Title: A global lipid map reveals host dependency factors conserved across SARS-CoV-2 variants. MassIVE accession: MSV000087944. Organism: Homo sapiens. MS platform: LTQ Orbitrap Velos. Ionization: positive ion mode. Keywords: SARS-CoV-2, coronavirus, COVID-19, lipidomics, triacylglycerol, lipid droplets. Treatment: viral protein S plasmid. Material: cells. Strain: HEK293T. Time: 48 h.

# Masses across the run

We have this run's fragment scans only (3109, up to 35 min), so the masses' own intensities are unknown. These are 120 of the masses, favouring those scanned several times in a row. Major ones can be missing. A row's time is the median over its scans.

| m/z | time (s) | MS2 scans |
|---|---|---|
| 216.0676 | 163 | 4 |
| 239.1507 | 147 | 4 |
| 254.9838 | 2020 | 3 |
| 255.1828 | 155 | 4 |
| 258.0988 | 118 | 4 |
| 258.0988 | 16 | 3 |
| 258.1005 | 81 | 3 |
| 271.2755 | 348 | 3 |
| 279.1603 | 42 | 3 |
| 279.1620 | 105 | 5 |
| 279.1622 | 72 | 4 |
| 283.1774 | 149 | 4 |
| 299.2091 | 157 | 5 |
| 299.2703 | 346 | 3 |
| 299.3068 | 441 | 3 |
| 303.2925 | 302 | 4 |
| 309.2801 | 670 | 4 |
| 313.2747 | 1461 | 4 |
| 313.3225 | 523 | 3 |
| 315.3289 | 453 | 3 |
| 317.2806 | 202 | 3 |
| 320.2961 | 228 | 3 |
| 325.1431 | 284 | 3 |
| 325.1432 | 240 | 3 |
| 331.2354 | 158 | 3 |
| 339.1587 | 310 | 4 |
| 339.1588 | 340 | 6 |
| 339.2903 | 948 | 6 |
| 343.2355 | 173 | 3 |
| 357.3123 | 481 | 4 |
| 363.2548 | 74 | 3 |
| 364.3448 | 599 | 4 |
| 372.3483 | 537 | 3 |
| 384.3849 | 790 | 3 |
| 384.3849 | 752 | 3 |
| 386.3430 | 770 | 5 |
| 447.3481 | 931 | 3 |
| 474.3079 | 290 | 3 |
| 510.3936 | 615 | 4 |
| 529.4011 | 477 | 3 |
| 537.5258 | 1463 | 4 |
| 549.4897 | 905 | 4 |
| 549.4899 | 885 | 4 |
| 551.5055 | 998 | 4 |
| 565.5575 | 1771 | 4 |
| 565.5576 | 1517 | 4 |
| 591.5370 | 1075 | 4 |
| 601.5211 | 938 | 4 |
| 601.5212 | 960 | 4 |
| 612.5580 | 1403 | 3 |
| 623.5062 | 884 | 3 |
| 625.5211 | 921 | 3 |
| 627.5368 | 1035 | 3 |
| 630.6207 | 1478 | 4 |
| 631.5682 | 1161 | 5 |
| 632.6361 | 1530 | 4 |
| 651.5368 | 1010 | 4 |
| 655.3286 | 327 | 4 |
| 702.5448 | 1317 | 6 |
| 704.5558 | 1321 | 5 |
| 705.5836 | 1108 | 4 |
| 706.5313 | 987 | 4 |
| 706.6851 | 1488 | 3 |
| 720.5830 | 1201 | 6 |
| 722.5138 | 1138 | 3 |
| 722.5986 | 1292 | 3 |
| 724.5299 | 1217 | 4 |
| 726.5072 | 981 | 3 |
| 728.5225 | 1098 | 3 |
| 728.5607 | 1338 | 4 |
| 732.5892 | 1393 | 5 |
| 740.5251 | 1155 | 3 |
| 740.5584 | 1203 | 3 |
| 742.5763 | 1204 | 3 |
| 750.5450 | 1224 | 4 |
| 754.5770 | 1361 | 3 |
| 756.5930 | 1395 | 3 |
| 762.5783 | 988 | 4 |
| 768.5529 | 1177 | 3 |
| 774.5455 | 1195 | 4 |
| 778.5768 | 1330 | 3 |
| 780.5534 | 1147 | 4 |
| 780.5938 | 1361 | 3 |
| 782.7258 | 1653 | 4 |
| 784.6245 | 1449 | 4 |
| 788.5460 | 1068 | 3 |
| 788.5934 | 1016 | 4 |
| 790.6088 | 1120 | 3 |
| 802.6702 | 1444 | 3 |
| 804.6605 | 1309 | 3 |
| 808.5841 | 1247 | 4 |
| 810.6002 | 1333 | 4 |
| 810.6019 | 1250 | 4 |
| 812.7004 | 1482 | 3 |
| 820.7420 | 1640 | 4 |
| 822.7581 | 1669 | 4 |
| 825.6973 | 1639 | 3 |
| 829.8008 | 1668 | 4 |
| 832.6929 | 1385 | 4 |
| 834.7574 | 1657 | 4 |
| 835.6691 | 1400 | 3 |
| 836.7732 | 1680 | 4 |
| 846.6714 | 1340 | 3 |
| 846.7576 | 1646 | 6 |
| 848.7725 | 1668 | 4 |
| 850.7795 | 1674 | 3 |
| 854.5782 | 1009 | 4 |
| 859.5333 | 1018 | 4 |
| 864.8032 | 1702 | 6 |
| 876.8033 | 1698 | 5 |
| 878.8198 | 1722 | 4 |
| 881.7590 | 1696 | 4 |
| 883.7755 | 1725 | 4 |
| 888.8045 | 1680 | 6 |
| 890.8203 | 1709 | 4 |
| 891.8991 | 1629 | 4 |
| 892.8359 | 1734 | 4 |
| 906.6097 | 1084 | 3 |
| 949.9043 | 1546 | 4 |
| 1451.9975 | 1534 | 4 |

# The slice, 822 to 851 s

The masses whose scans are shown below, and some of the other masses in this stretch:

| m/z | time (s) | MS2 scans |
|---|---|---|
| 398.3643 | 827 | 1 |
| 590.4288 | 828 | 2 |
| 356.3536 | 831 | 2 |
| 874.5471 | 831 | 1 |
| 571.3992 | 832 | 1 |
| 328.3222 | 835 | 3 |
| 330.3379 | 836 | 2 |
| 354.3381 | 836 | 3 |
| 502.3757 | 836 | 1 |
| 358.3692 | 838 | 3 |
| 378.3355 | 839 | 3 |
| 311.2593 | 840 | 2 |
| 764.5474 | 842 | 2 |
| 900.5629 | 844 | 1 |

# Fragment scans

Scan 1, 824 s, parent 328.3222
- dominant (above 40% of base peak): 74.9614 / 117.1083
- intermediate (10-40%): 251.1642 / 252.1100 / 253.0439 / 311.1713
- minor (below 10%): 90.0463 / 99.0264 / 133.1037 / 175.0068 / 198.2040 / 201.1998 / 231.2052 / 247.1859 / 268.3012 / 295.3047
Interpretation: The ion is C20H42NO2+. Some main peaks are unassigned, so the spectrum may be mixed.

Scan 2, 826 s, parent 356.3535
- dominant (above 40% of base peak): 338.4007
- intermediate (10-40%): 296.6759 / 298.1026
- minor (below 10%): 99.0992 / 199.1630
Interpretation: The ion is C22H46NO2+. Some main peaks are unassigned, so the spectrum may be mixed.

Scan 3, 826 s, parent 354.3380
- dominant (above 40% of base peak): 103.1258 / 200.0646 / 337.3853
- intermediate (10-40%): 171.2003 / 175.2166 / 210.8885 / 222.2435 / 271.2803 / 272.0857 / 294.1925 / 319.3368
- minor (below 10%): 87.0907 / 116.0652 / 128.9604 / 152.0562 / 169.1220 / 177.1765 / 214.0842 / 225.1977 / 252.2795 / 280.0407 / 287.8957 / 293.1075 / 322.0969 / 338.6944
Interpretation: Best ion formula, uncertain: C22H44NO2+. Some main peaks are unassigned, so the spectrum may be mixed.

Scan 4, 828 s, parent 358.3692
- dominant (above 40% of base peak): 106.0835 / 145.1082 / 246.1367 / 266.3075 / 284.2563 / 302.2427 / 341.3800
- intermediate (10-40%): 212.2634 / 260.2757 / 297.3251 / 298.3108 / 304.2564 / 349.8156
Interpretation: Best ion formula, uncertain: C22H48NO2+. Some main peaks are unassigned, so the spectrum may be mixed.

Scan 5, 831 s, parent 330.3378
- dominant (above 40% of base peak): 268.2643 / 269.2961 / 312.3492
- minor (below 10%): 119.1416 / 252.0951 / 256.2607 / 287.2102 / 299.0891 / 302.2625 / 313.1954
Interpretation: The ion is C20H44NO2+. Some main peaks are unassigned, so the spectrum may be mixed.

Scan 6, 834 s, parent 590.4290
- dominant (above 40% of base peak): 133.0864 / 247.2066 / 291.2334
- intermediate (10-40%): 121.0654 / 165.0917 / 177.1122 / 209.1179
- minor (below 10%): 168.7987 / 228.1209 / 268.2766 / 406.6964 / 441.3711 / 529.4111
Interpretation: Tentatively CCCCCCCCCc1ccc(OCCOCCOCCOCCOCCOCCOCCOCCO)cc1 or a related isomer (C31H56O9, [M+NH4]+).
Annotated peaks: 529.4111 C30H57O7+ loss of CH3NO2; 291.2334 C19H31O2+; 247.2066 C17H27O+; 209.1179 C12H17O3+; 165.0917 C10H13O2+; 121.0654 C8H9O+
Chance of each structure for C31H56O9 [M+NH4]+: CCCCCCCCCc1ccc(OCCOCCOCCOCCOCCOCCOCCOCCO)cc1, p=34%; CCC(C)CCC(CC)c1ccc(OCCOCCOCCOCCOCCOCCOCCOCCO)cc1, p=4%; CCCCCCC(C)(C)c1ccc(OCCOCCOCCOCCOCCOCCOCCOCCO)cc1, p=4%; CCCCC(CCCC)c1ccc(OCCOCCOCCOCCOCCOCCOCCOCCO)cc1, p=3%; something else, p=55%

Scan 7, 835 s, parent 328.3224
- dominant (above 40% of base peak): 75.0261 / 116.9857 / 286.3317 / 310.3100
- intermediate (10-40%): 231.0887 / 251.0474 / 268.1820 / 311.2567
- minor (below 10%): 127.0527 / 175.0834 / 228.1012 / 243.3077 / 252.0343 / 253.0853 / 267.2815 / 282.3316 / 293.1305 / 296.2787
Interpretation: Best ion formula, uncertain: C20H42NO2+. Some main peaks are unassigned, so the spectrum may be mixed.

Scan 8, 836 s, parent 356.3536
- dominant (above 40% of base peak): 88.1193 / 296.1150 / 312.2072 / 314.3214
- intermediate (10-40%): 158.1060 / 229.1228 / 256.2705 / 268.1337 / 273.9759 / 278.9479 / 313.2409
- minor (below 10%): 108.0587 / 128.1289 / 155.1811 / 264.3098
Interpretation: The ion is C22H46NO2+. Some main peaks are unassigned, so the spectrum may be mixed.

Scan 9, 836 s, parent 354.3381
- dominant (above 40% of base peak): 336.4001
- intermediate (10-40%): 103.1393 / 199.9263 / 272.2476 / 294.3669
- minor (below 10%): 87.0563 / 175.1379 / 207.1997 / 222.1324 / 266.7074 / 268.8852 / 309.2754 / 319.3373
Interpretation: Best ion formula, uncertain: C22H44NO2+. A better scan would help confirm this. Some main peaks are unassigned, so the spectrum may be mixed.

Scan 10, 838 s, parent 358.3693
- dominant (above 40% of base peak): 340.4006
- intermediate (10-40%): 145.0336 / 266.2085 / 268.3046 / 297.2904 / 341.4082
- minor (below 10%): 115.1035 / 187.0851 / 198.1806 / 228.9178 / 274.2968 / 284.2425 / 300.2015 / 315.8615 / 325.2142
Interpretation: Best ion formula, uncertain: C22H48NO2+. Some main peaks are unassigned, so the spectrum may be mixed.

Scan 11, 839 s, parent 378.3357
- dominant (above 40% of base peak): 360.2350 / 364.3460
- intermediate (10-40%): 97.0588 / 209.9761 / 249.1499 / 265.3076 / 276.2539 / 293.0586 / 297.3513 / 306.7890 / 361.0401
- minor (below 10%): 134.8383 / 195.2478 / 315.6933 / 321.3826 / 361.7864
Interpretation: Best ion formula, uncertain: C22H45NNaO2+. Another ion of the same compound would help confirm this. Some main peaks are unassigned, so the spectrum may be mixed.

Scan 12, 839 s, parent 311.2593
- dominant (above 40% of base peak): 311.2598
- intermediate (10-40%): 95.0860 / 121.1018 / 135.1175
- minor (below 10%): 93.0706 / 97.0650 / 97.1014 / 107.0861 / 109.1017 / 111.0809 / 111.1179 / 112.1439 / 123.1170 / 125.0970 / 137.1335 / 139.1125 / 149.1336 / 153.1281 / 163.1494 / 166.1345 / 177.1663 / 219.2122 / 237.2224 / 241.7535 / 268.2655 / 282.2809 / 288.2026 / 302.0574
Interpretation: The ion is C19H35O3+.
Annotated peaks: 311.2598 C19H35O3+ precursor; 237.2224 C16H29O+ loss of C3H6O2; 219.2122 C16H27+ loss of C3H8O3; 163.1494 C12H19+; 153.1281 C10H17O+; 149.1336 C11H17+; 139.1125 C9H15O+; 137.1335 C10H17+; 135.1175 C10H15+; 125.0970 C8H13O+; 123.1170 C9H15+; 121.1018 C9H13+; 111.1179 C8H15+; 111.0809 C7H11O+; 109.1017 C8H13+; 107.0861 C8H11+; 97.1014 C7H13+; 97.0650 C6H9O+; 95.0860 C7H11+; 93.0706 C7H9+

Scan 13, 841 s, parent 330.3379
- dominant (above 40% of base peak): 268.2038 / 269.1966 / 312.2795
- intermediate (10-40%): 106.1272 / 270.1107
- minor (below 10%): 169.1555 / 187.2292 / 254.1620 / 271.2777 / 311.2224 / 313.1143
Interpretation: Best ion formula, uncertain: C20H44NO2+. Some main peaks are unassigned, so the spectrum may be mixed.

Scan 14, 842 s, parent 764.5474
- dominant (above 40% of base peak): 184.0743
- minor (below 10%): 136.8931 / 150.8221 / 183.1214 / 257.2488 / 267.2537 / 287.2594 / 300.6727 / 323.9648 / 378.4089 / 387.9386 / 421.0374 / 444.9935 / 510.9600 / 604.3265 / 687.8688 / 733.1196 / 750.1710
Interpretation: Tentatively the lipid PS 34:0 (C40H78NO10P, [M+H]+).
Annotated peaks: 287.2594 C17H35O3+; 257.2488 C16H33O2+; 184.0743 C5H15NO4P+

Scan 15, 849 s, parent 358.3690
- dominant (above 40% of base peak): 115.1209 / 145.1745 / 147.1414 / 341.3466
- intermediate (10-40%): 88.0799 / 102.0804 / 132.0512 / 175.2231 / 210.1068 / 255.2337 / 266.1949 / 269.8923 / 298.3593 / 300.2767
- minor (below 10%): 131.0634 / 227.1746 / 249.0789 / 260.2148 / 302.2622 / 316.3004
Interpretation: Best ion formula, uncertain: C22H48NO2+.

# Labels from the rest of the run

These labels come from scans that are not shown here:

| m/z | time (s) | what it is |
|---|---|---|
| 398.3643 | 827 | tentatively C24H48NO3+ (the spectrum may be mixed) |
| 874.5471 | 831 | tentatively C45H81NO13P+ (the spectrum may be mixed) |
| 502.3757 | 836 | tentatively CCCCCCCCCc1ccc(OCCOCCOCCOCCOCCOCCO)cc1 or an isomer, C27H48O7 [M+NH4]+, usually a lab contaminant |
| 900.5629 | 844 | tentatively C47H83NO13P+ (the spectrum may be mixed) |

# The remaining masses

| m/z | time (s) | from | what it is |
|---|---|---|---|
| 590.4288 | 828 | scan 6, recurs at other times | tentatively CCCCCCCCCc1ccc(OCCOCCOCCOCCOCCOCCOCCOCCO)cc1 or an isomer, C31H56O9 [M+NH4]+, usually a lab contaminant (perhaps background, or a peak's tail) |
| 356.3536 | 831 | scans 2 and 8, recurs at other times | probably C22H46NO2+ (the spectrum may be mixed) (perhaps background, or a peak's tail) |
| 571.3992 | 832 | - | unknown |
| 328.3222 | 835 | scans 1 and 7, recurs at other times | probably C20H42NO2+ (the spectrum may be mixed) (perhaps background, or a peak's tail) |
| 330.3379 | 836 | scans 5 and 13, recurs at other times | probably C20H44NO2+ (the spectrum may be mixed) (perhaps background, or a peak's tail) |
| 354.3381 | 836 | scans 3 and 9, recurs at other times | tentatively C22H44NO2+ (the spectrum may be mixed) (perhaps background, or a peak's tail) |
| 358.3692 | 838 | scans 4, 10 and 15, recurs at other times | tentatively C22H48NO2+ (the spectrum may be mixed) (perhaps background, or a peak's tail) |
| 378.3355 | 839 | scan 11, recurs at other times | tentatively C22H45NNaO2+ (the spectrum may be mixed) (perhaps background, or a peak's tail) |
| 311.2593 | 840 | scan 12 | C19H35O3+ |
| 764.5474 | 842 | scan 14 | tentatively PS 34:0, C40H78NO10P [M+H]+ |